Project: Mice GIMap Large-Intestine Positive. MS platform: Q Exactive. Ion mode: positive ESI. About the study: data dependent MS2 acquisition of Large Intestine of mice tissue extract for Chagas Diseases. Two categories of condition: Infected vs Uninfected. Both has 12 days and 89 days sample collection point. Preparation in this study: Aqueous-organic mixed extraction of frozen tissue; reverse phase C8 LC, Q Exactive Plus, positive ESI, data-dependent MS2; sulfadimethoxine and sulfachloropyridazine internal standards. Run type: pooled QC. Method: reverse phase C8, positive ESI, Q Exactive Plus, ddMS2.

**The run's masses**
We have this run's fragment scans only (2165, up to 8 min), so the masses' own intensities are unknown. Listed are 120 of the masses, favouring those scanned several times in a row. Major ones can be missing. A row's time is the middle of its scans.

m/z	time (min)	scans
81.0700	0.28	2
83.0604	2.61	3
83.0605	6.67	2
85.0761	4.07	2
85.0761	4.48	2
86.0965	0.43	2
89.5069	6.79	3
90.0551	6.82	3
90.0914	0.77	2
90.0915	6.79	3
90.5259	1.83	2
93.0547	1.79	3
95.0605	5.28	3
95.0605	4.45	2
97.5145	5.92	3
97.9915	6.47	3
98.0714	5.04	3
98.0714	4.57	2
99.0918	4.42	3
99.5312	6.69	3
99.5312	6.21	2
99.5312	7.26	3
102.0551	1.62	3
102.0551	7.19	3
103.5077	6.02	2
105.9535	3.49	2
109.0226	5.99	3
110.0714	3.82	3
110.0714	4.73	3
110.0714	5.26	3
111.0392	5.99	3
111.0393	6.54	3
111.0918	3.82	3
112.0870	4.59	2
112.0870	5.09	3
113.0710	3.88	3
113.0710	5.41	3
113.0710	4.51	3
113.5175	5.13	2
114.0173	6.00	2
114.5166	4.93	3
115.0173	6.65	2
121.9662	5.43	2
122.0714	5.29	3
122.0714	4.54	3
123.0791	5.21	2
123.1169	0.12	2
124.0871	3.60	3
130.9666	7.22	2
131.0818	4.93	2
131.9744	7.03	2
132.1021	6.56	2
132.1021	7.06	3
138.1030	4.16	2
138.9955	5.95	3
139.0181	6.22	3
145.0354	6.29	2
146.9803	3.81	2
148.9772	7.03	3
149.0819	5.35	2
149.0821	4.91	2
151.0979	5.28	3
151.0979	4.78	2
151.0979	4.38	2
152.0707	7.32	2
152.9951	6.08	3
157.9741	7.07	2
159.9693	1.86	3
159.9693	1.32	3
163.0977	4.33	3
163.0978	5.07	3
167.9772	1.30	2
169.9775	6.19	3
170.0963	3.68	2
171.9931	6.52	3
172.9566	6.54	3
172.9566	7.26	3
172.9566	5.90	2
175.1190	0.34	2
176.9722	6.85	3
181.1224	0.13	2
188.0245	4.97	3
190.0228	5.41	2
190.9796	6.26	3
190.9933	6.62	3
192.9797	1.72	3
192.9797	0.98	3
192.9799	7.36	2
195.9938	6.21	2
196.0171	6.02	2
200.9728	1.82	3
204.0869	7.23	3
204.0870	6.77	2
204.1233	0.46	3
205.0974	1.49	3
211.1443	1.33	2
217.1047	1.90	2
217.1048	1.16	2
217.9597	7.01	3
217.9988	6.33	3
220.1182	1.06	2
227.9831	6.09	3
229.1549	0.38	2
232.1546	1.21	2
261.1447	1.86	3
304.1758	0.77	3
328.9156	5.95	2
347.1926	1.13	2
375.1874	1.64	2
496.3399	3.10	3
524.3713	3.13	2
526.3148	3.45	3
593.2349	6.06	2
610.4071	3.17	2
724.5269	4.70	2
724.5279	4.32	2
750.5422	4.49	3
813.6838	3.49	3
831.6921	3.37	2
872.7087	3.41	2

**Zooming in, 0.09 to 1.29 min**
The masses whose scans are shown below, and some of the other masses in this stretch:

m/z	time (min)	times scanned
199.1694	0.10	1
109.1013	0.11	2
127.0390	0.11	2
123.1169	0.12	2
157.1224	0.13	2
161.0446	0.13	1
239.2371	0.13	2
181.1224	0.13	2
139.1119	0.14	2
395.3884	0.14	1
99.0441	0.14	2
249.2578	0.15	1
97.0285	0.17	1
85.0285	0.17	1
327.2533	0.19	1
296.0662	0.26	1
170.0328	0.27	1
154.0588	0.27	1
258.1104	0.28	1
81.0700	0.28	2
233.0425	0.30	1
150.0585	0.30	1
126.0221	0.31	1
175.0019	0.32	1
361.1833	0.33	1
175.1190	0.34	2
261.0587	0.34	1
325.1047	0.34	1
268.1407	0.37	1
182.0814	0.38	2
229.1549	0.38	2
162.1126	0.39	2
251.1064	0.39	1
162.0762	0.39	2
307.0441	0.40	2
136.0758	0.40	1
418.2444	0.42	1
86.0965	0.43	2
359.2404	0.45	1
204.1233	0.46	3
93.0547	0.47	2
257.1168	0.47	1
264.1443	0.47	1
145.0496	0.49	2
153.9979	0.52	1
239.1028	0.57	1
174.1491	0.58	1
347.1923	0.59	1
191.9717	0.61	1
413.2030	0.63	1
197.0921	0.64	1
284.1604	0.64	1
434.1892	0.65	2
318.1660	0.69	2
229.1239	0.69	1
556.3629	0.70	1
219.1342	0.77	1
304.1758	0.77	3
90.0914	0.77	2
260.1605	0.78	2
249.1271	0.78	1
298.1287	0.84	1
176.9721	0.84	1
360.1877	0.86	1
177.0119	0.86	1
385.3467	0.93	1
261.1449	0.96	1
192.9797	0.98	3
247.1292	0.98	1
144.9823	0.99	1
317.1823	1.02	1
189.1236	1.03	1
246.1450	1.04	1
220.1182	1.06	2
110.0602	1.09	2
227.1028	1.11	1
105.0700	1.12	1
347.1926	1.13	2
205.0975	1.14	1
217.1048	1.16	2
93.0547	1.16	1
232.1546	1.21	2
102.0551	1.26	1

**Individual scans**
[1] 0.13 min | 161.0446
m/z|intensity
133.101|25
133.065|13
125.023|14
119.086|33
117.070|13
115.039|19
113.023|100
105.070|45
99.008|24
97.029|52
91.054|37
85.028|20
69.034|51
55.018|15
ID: The ion is C6H9O5+.
Annotated peaks:
  125.023: C6H5O3+ (2 H2O lost)
  115.039: C5H7O3+ (CH2O2 lost)
  113.023: C5H5O3+ (CH4O2 lost)
  99.008: C4H3O3+ (C2H6O2 lost)
  97.029: C5H5O2+ (CH2O2 + H2O lost)
  85.028: C4H5O2+ (C2H4O3 lost)
  69.034: C4H5O+ (C2H4O4 lost)
  55.018: C3H3O+ (C3H6O4 lost)
Chance of each structure:
  Glucono-1,5-lactone, O=C1OC(CO)C(O)C(O)C1O as [M+H-H2O]+: 24%
  ribo-Hexos-3-ulose, O=CC(O)C(=O)C(O)C(O)CO as [M+H-H2O]+: 11%
  3-dehydrolevoglucosan, O=C1C(O)C2COC(O2)C1O as [M+H]+: 9%
  Gluconic acid, O=C(O)C(O)C(O)C(O)C(O)CO as [M+H-2H2O]+: 5%
  none of these: 51%

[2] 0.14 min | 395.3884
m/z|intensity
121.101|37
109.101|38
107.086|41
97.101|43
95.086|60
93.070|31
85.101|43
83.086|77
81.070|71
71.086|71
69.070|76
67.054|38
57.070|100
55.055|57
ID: The ion is C26H51O2+. Class: Fatty Acyls.
Annotated peaks:
  121.101: C9H13+
  109.101: C8H13+
  107.086: C8H11+
  97.101: C7H13+
  95.086: C7H11+
  93.070: C7H9+
  85.101: C6H13+
  83.086: C6H11+
  81.070: C6H9+
  71.086: C5H11+
  69.070: C5H9+
  67.054: C5H7+
  57.070: C4H9+
  55.055: C4H7+

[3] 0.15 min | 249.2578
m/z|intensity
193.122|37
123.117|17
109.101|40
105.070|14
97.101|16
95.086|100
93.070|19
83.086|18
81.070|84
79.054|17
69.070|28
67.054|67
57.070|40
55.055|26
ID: The ion is C18H33+.
Annotated peaks:
  123.117: C9H15+ (C9H18 lost)
  109.101: C8H13+ (C10H20 lost)
  97.101: C7H13+ (C11H20 lost)
  95.086: C7H11+ (C11H22 lost)
  93.070: C7H9+ (C11H24 lost)
  83.086: C6H11+ (C12H22 lost)
  81.070: C6H9+ (C12H24 lost)
  79.054: C6H7+ (C12H26 lost)
  69.070: C5H9+ (C13H24 lost)
  67.054: C5H7+ (C13H26 lost)
  57.070: C4H9+ (C14H24 lost)
  55.055: C4H7+ (C14H26 lost)

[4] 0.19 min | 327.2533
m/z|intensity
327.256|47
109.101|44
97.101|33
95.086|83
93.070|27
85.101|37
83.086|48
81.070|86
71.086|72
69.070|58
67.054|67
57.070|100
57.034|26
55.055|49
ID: Likely formula C19H34O4 ([M+H]+, ion C19H35O4+).
Annotated peaks:
  327.256: C19H35O4+ precursor
  109.101: C8H13+
  97.101: C7H13+
  95.086: C7H11+
  93.070: C7H9+
  85.101: C6H13+
  83.086: C6H11+
  81.070: C6H9+
  71.086: C5H11+
  69.070: C5H9+
  67.054: C5H7+
  57.070: C4H9+
  57.034: C3H5O+
  55.055: C4H7+

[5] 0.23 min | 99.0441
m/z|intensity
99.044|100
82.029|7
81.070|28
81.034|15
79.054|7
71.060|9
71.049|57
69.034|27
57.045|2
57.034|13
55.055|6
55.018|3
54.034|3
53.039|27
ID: The ion is C5H7O2+. Possibly formed in the source.
Annotated peaks:
  99.044: C5H7O2+ precursor
  81.034: C5H5O+ (H2O lost)
  71.049: C4H7O+ (CO lost)
  69.034: C4H5O+ (CH2O lost)
  57.034: C3H5O+ (C2H2O lost)
  55.055: C4H7+ (CO2 lost)
  55.018: C3H3O+ (C2H4O lost)
  53.039: C4H5+ (CH2O2 lost)

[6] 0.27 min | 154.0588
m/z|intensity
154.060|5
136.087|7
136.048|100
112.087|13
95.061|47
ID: Likely formula C4H9N3O2 ([M+Na]+, ion C4H9N3NaO2+). Class: Carboxylic acids and derivatives.
Annotated peaks:
  154.060: C4H9N3NaO2+ precursor
  136.048: C4H7N3NaO+ (H2O lost)
Chance of each structure for C4H9N3O2 [M+Na]+:
  Creatine, CN(CC(=O)O)C(=N)N: 21%
  2-carbamimidamidopropanoic acid, CC(NC(=N)N)C(=O)O: 11%
  none of these: 68%

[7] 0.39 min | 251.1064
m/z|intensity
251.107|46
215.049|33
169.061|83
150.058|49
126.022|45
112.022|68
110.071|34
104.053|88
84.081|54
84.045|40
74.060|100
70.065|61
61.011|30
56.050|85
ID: Likely formula C9H18N2O4S ([M+H]+, ion C9H19N2O4S+). Class: Carboxylic acids and derivatives.
Annotated peaks:
  251.107: C9H19N2O4S+ precursor
  169.061: C7H9N2O3+
  150.058: C5H12NO2S+ (C4H7NO2 lost)
  126.022: C2H8NO3S+ (C7H11NO lost)
  112.022: C5H6NS+
  104.053: C4H10NS+ (C5H9NO4 lost)
  84.081: C5H10N+ (C4H9NO4S lost)
  84.045: C4H6NO+ (C5H13NO3S lost)
  74.060: C3H8NO+ (C6H11NO3S lost)
  70.065: C4H8N+ (C5H11NO4S lost)
  61.011: C2H5S+ (C7H14N2O4 lost)
  56.050: C3H6N+ (C6H13NO4S lost)
Chance of each structure for C9H18N2O4S [M+H]+:
  H-Met-Thr-OH, CSCCC(N)C(=O)NC(C(=O)O)C(C)O: 50%
  none of these: 50%

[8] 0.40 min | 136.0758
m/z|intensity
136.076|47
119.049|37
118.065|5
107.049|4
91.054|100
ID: The ion is C8H10NO+. Possibly formed in the source.
Annotated peaks:
  136.076: C8H10NO+ precursor
  119.049: C8H7O+ (NH3 lost)
  118.065: C8H8N+ (H2O lost)
  91.054: C7H7+ (CH3NO lost)

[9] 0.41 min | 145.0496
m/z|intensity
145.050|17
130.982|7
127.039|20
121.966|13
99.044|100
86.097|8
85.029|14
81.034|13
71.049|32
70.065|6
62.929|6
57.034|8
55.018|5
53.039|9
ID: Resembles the [M+H-H2O]+ spectrum of Monomethyl glutaric acid (COC(=O)CCCC(=O)O, m/z 129.0546); the precursor differs by +O. Ion formula C6H9O4+. The link is tentative.
Annotated peaks:
  145.050: C6H9O4+ precursor
  127.039: C6H7O3+ (H2O lost)
  99.044: C5H7O2+ (CH2O2 lost)
  85.029: C4H5O2+ (C2H4O2 lost)
  81.034: C5H5O+ (CH2O2 + H2O lost)
  71.049: C4H7O+ (C2H2O3 lost)
  57.034: C3H5O+ (C3H4O3 lost)
  55.018: C3H3O+ (C3H6O3 lost)
  53.039: C4H5+ (C2H4O4 lost)

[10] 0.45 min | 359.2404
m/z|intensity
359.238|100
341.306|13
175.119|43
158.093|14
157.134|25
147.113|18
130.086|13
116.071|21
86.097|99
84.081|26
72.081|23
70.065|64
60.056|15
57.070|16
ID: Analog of leucylisoleucylarginine (CCC(C)C(NC(=O)C(N)CC(C)C)C(=O)NC(CCCN=C(N)N)C(=O)O); mass difference -42.0470, -C3H6. So [M+H]+ of C15H30N6O4. The link is tentative.
Annotated peaks:
  359.238: C15H31N6O4+ precursor
  175.119: C6H15N4O2+ (C9H16N2O2 lost)
  158.093: C6H12N3O2+
  157.134: C8H17N2O+
  147.113: C6H15N2O2+
  130.086: C6H12NO2+
  116.071: C5H10NO2+
  86.097: C5H12N+
  84.081: C5H10N+
  72.081: C4H10N+
  70.065: C4H8N+

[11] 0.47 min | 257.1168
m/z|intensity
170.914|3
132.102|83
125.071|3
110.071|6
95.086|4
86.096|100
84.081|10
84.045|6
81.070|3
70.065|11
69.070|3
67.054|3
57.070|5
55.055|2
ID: Fragments with one fitting formula: 132.102 C6H14NO2+, 110.071 C5H8N3+, 86.096 C5H12N+, 84.081 C5H10N+, 84.045 C4H6NO+, 70.065 C4H8N+. Often a marker: 86.096 (leucine or isoleucine immonium); isomers are possible. Tentative formulas, best first: C8H21N2O5S+, score 0.11. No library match.

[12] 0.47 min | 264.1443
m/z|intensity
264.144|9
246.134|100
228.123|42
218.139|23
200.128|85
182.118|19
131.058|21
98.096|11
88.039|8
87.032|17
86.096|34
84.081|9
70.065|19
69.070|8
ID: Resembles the [M+H]+ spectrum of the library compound (CC(C)(C)C(N)C(=O)OCC(=O)C(O)C(O)C(O)CO, m/z 294.1547); the precursor differs by -CH2O. Likely C11H21NO6, observed as [M+H]+. The formula is firmer than the structure.
Annotated peaks:
  264.144: C11H22NO6+ precursor
  246.134: C11H20NO5+ (H2O lost)
  228.123: C11H18NO4+ (2 H2O lost)
  218.139: C10H20NO4+ (CH2O2 lost)
  200.128: C10H18NO3+ (CH2O2 + H2O lost)
  182.118: C10H16NO2+
  98.096: C6H12N+ (C5H10O6 lost)
  86.096: C5H12N+ (C6H10O6 lost)
  84.081: C5H10N+ (C6H12O6 lost)
  69.070: C5H9+ (C6H13NO6 lost)

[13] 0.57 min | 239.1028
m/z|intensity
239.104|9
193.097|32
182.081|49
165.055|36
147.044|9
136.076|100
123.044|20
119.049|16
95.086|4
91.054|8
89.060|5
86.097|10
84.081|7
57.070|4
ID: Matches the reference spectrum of Gly-Tyr. Formula C11H14N2O4, ion [M+H]+, structure NCC(=O)NC(Cc1ccc(O)cc1)C(=O)O. Class: Organic acids and derivatives / Carboxylic acids and derivatives.
Annotated peaks:
  239.104: C11H15N2O4+ precursor
  193.097: C10H13N2O2+ (CH2O2 lost)
  182.081: C9H12NO3+ (C2H3NO lost)
  165.055: C9H9O3+ (C2H6N2O lost)
  147.044: C9H7O2+ (C2H8N2O2 lost)
  136.076: C8H10NO+ tyrosine immonium
  123.044: C7H7O2+ (C4H8N2O2 lost)
  119.049: C8H7O+ (C3H8N2O3 lost)
  91.054: C7H7+ benzyl/tropylium

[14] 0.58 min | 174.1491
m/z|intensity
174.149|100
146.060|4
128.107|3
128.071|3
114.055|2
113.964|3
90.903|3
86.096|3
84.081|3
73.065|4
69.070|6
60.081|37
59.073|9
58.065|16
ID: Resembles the [M+H]+ spectrum of Valine betaine (CC(C)C(C(=O)[O-])[N+](C)(C)C, m/z 160.1332); the precursor differs by +CH2. Likely C9H19NO2, observed as [M+H]+. The link is tentative.
Annotated peaks:
  174.149: C9H20NO2+ precursor
  86.096: C5H12N+ (C4H8O2 lost)
  73.065: C4H9O+ (C5H11NO lost)
  69.070: C5H9+ (C4H11NO2 lost)
  60.081: C3H10N+ (C6H10O2 lost)
  58.065: C3H8N+ (C6H12O2 lost)

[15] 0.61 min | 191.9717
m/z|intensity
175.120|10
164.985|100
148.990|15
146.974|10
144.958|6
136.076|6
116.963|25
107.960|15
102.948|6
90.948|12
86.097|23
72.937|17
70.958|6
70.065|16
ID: Reads as inorganic or metal-containing ion.

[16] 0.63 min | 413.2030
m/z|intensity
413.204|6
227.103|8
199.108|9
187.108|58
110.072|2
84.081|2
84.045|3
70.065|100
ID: Likely formula C18H28N4O7 ([M+H]+, ion C18H29N4O7+). Class: Polypeptides.
Annotated peaks:
  413.204: C18H29N4O7+ precursor
  227.103: C10H15N2O4+ (C8H14N2O3 lost)
  199.108: C9H15N2O3+
  187.108: C8H15N2O3+
  70.065: C4H8N+
Chance of each structure for C18H28N4O7 [M+H]+:
  CC(NC(=O)C1CCCN1C(=O)C(CCC(=O)O)NC(=O)C1CCCN1)C(=O)O (in silico): 20%
  none of these: 80%

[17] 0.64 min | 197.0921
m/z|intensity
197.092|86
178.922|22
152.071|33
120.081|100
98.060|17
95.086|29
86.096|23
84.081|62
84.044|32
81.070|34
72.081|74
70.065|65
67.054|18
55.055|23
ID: The ion is C9H13N2O3+.
Annotated peaks:
  197.092: C9H13N2O3+ precursor
  152.071: C8H10NO2+ (CH3NO lost)
  120.081: C8H10N+ (CH3NO3 lost)
  98.060: C5H8NO+ (C4H5NO2 lost)
  95.086: C7H11+ (C2H2N2O3 lost)
  84.081: C5H10N+ (C4H3NO3 lost)
  84.044: C4H6NO+ (C5H7NO2 lost)
  81.070: C6H9+ (C3H4N2O3 lost)
  72.081: C4H10N+ (C5H3NO3 lost)
  70.065: C4H8N+ (C5H5NO3 lost)
  67.054: C5H7+ (C4H6N2O3 lost)
  55.055: C4H7+ (C5H6N2O3 lost)

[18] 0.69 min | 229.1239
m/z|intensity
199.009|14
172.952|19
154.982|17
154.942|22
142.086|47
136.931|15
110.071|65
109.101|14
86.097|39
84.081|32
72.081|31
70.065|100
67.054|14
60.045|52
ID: Fragments with one fitting formula: 110.071 C5H8N3+, 109.101 C8H13+, 67.054 C5H7+. Often a marker: 110.071 (histidine immonium); isomers are possible. No confident formula. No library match.

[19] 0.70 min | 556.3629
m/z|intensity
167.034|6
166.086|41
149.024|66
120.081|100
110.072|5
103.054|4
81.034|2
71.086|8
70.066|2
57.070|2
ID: Tentative composition C33H50NO6+.
Annotated peaks:
  167.034: C8H7O4+
  166.086: C9H12NO2+
  149.024: C8H5O3+
  120.081: C8H10N+
  71.086: C5H11+

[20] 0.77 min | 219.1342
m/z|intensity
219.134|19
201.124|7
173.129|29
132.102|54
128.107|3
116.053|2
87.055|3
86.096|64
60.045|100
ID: Putatively Serylleucine (C9H18N2O4, [M+H]+): CC(C)CC(NC(=O)C(N)CO)C(=O)O Regioisomers cannot be ruled out by MS2. (Organic acids and derivatives > Carboxylic acids and derivatives).
Annotated peaks:
  219.134: C9H19N2O4+ precursor
  201.124: C9H17N2O3+ (H2O lost)
  173.129: C8H17N2O2+ (CH2O2 lost)
  132.102: C6H14NO2+ (C3H5NO2 lost)
  128.107: C7H14NO+ (C2H5NO3 lost)
  87.055: C3H7N2O+ (C6H12O3 lost)
  86.096: C5H12N+ (C4H7NO4 lost)
  60.045: C2H6NO+ (C7H13NO3 lost)

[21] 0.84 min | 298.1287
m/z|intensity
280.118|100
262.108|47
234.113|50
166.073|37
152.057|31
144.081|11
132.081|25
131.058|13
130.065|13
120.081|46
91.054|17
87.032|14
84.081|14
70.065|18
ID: Likely formula C14H19NO6 ([M+H]+, ion C14H20NO6+). Class: Carboxylic acids and derivatives.
Annotated peaks:
  280.118: C14H18NO5+ (H2O lost)
  262.108: C14H16NO4+ (2 H2O lost)
  234.113: C13H16NO3+ (CH2O2 + H2O lost)
  144.081: C10H10N+ (C4H10O6 lost)
  132.081: C9H10N+ (C5H10O6 lost)
  130.065: C9H8N+ (C5H12O6 lost)
  120.081: C8H10N+ (C6H10O6 lost)
  91.054: C7H7+
  84.081: C5H10N+
  70.065: C4H8N+
Chance of each structure for C14H19NO6 [M+H]+:
  O=C(O)C(Cc1ccccc1)NCC1(O)OCC(O)C1O: 24%
  O=C(O)C(Cc1ccccc1)NCC(=O)C(O)C(O)CO: 19%
  none of these: 57%

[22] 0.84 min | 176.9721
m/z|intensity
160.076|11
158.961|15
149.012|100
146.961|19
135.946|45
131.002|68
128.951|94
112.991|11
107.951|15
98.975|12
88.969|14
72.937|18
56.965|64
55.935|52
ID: Reads as inorganic or metal-containing ion.

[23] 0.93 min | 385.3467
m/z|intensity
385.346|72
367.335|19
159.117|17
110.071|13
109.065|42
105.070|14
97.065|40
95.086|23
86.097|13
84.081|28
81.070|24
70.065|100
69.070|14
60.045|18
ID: Precursor loses H2O to 367.335. Fragments with one fitting formula: 159.117 C12H15+, 110.071 C5H8N3+, 109.065 C7H9O+, 105.070 C8H9+, 97.065 C6H9O+, 95.086 C7H11+, 86.097 C5H12N+, 84.081 C5H10N+, 81.070 C6H9+, 70.065 C4H8N+, 69.070 C5H9+, 60.045 C2H6NO+. Often a marker: 84.081 (lysine or pipecolate immonium), 70.065 (proline immonium); isomers are possible. No confident formula. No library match.

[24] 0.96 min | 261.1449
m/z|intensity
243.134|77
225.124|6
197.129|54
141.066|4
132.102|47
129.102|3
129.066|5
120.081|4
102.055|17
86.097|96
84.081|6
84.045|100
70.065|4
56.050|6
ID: Likely formula C11H20N2O5 ([M+H]+, ion C11H21N2O5+). Class: Carboxylic acids and derivatives.
Annotated peaks:
  243.134: C11H19N2O4+ (H2O lost)
  225.124: C11H17N2O3+ (2 H2O lost)
  197.129: C10H17N2O2+ (CH2O2 + H2O lost)
  132.102: C6H14NO2+ (C5H7NO3 lost)
  129.066: C5H9N2O2+ (C6H12O3 lost)
  120.081: C8H10N+
  102.055: C4H8NO2+ (C7H13NO3 lost)
  86.097: C5H12N+ (C6H9NO5 lost)
  84.081: C5H10N+ (C6H11NO5 lost)
  84.045: C4H6NO+ (C7H15NO4 lost)
  70.065: C4H8N+ (C7H13NO5 lost)
  56.050: C3H6N+
Chance of each structure for C11H20N2O5 [M+H]+:
  glutamylisoleucine, CCC(C)C(NC(=O)C(N)CCC(=O)O)C(=O)O: 43%
  Glu-Leu, CC(C)CC(NC(=O)C(N)CCC(=O)O)C(=O)O: 3%
  gamma-Glu-Ile, CCC(C)C(NC(=O)CCC(N)C(=O)O)C(=O)O: 3%
  none of these: 51%

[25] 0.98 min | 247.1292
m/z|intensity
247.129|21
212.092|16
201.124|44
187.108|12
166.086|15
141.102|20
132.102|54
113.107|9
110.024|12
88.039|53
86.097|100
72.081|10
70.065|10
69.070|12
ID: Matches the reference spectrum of aspartylleucine. Formula C10H18N2O5, ion [M+H]+, structure CC(C)CC(NC(=O)C(N)CC(=O)O)C(=O)O. A positional isomer or stereoisomer could give the same spectrum. Class: Organic acids and derivatives / Carboxylic acids and derivatives.
Annotated peaks:
  247.129: C10H19N2O5+ precursor
  212.092: C10H14NO4+ (H2O + NH3 lost)
  201.124: C9H17N2O3+ (CH2O2 lost)
  187.108: C8H15N2O3+ (C2H4O2 lost)
  166.086: C9H12NO2+
  141.102: C7H13N2O+ (C3H6O4 lost)
  132.102: C6H14NO2+ (C4H5NO3 lost)
  113.107: C6H13N2+ (C4H6O5 lost)
  110.024: C5H4NO2+
  88.039: C3H6NO2+ (C7H13NO3 lost)
  86.097: C5H12N+ (C5H7NO5 lost)
  72.081: C4H10N+ (C6H9NO5 lost)
  70.065: C4H8N+ (C6H11NO5 lost)
  69.070: C5H9+ (C5H10N2O5 lost)

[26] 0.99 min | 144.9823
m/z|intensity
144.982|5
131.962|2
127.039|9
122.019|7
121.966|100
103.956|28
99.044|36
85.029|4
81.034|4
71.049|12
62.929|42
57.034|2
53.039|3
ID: No confident formula. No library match.

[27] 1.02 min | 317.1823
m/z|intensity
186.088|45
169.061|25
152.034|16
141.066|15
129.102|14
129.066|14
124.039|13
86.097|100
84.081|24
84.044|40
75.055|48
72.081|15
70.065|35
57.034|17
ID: Likely formula C13H24N4O5 ([M+H]+, ion C13H25N4O5+). Class: Carboxylic acids and derivatives.
Annotated peaks:
  186.088: C7H12N3O3+ (C6H13NO2 lost)
  169.061: C7H9N2O3+ (C6H16N2O2 lost)
  152.034: C7H6NO3+
  141.066: C6H9N2O2+ (C7H16N2O3 lost)
  129.102: C6H13N2O+ (C7H12N2O4 lost)
  129.066: C5H9N2O2+ (C8H16N2O3 lost)
  124.039: C6H6NO2+ (C7H19N3O3 lost)
  86.097: C5H12N+
  84.081: C5H10N+
  84.044: C4H6NO+
  75.055: C2H7N2O+
  72.081: C4H10N+
  70.065: C4H8N+
  57.034: C3H5O+
Chance of each structure for C13H24N4O5 [M+H]+:
  Gly-Gln-Ile, CCC(C)C(NC(=O)C(CCC(N)=O)NC(=O)CN)C(=O)O: 31%
  Gly-Gln-Leu, CC(C)CC(NC(=O)C(CCC(N)=O)NC(=O)CN)C(=O)O: 5%
  none of these: 64%

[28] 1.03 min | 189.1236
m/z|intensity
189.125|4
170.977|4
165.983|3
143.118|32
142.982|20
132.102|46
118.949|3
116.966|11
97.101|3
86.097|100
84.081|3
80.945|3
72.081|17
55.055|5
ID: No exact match. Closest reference: Gly-Val, CC(C)C(NC(=O)CN)C(=O)O ([M+H]+ 175.1077), shifted by +14.0157 (+CH2). That gives C8H16N2O3 ([M+H]+). The formula is firmer than the structure.
Annotated peaks:
  189.125: C8H17N2O3+ precursor
  143.118: C7H15N2O+ (CH2O2 lost)
  132.102: C6H14NO2+ (C2H3NO lost)
  86.097: C5H12N+ (C3H5NO3 lost)
  84.081: C5H10N+ (C3H7NO3 lost)
  72.081: C4H10N+ (C4H7NO3 lost)
  55.055: C4H7+ (C4H10N2O3 lost)

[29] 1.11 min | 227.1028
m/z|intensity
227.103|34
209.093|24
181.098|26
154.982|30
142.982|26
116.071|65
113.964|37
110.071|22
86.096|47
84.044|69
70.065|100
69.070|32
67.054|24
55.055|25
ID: Likely formula C10H14N2O4 ([M+H]+, ion C10H15N2O4+). Class: Carboxylic acids and derivatives.
Annotated peaks:
  227.103: C10H15N2O4+ precursor
  209.093: C10H13N2O3+ (H2O lost)
  181.098: C9H13N2O2+ (CH2O2 lost)
  116.071: C5H10NO2+ (C5H5NO2 lost)
  86.096: C5H12N+ (C5H3NO4 lost)
  84.044: C4H6NO+ (C6H9NO3 lost)
  70.065: C4H8N+ (C6H7NO4 lost)
  69.070: C5H9+ (C5H6N2O4 lost)
  67.054: C5H7+ (C5H8N2O4 lost)
  55.055: C4H7+ (C6H8N2O4 lost)
Chance of each structure:
  PyroGlu-Pro, O=C1CCC(C(=O)N2CCCC2C(=O)O)N1 as [M+H]+: 10%
  Glu-Pro, NC(CCC(=O)O)C(=O)N1CCCC1C(=O)O as [M+H-H2O]+: 9%
  Cyclo(Pro-Glu), O=C(O)CCC1NC(=O)C2CCCN2C1=O as [M+H]+: 6%
  none of these: 75%

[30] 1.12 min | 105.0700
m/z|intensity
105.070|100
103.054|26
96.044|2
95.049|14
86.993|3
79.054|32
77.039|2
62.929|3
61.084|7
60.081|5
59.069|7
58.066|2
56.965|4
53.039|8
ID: The ion is C8H9+. Possibly formed in the source.

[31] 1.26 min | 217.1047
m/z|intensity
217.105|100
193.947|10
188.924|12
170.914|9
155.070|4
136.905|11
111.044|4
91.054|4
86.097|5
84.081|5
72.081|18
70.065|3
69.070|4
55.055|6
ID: Fragments with one fitting formula: 91.054 C7H7+, 86.097 C5H12N+, 84.081 C5H10N+, 72.081 C4H10N+, 70.065 C4H8N+, 55.055 C4H7+. Often a marker: 91.054 (benzyl or tropylium), 86.097 (leucine or isoleucine immonium), 84.081 (lysine or pipecolate immonium); isomers are possible. No confident formula. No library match.

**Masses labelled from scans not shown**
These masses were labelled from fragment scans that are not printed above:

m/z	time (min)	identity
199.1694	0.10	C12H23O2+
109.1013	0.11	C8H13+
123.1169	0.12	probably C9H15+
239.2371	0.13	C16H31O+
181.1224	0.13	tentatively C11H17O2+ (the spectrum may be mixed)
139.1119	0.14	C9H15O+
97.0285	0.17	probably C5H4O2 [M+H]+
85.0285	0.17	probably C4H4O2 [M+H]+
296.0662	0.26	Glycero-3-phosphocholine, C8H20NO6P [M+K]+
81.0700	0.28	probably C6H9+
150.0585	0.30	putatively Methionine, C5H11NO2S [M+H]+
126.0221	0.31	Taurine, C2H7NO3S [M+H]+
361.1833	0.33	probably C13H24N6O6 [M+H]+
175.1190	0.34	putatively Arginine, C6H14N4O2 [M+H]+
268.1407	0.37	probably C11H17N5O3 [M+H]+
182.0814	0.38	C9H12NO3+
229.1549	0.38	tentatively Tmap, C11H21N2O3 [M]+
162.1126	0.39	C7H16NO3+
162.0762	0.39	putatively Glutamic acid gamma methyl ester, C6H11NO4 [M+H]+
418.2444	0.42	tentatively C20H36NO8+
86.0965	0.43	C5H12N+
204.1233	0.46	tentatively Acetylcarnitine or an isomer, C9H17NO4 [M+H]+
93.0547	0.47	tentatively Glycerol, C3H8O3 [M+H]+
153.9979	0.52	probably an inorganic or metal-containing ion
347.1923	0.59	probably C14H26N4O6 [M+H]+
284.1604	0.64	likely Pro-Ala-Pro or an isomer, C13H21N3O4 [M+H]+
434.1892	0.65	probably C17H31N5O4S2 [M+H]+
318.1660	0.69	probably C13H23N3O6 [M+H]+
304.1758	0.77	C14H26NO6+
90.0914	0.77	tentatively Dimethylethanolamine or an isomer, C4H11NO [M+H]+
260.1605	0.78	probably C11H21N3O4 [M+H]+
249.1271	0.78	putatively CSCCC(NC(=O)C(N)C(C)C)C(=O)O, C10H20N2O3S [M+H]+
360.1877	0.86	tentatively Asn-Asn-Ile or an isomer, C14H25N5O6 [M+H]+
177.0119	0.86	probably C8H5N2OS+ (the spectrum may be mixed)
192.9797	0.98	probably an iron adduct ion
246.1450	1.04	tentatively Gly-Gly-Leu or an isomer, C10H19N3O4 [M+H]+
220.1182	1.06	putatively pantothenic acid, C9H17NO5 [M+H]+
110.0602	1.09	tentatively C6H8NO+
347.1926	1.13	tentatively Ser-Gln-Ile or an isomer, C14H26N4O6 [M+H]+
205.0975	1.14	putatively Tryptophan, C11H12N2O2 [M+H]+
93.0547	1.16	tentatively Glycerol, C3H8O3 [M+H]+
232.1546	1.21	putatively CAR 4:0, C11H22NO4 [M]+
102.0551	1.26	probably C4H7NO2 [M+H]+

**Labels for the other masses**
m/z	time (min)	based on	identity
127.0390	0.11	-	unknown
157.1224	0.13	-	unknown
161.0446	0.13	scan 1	C6H9O5+
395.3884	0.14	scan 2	C26H51O2+
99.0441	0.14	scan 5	C5H7O2+
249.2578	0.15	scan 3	C18H33+
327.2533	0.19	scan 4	probably C19H34O4 [M+H]+
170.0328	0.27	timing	probably [M+K]+ of the molecule that gives 154.0588 (C4H9N3O2)
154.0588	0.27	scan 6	probably C4H9N3O2 [M+Na]+
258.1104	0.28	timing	probably [M+H]+ of the molecule that gives 296.0662 (Glycero-3-phosphocholine)
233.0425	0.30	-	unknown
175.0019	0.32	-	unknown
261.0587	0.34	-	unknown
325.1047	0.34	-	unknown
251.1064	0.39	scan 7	probably C9H18N2O4S [M+H]+
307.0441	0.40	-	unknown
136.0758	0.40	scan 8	C8H10NO+
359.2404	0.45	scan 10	probably C15H30N6O4 [M+H]+
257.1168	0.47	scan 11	unknown
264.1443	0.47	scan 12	probably C11H21NO6 [M+H]+
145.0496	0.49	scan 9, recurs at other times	C6H9O4+ (perhaps background, or a peak's tail)
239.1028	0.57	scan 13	putatively Gly-Tyr, C11H14N2O4 [M+H]+
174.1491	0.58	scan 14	probably C9H19NO2 [M+H]+
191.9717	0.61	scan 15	probably an inorganic or metal-containing ion
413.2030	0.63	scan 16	probably C18H28N4O7 [M+H]+
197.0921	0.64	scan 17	C9H13N2O3+
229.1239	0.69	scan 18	unknown
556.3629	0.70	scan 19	tentatively C33H50NO6+
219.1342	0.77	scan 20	putatively Serylleucine or an isomer, C9H18N2O4 [M+H]+
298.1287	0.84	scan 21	probably C14H19NO6 [M+H]+
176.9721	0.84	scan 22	probably an inorganic or metal-containing ion
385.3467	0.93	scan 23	unknown
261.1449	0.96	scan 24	probably C11H20N2O5 [M+H]+
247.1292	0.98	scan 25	putatively aspartylleucine or an isomer, C10H18N2O5 [M+H]+
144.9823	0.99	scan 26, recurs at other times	unknown (perhaps background, or a peak's tail)
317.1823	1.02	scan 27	probably C13H24N4O5 [M+H]+
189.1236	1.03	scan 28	probably C8H16N2O3 [M+H]+
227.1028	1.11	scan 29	probably C10H14N2O4 [M+H]+
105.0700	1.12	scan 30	probably C8H9+
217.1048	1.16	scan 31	unknown

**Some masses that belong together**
- At 0.26 min, 2 masses probably come from one molecule, Glycero-3-phosphocholine (C8H20NO6P): 296.0662 [M+K]+ and 258.1104 [M+H]+.
- At 0.27 min, 2 masses probably come from one molecule, C4H9N3O2: 154.0588 [M+Na]+ and 170.0328 [M+K]+.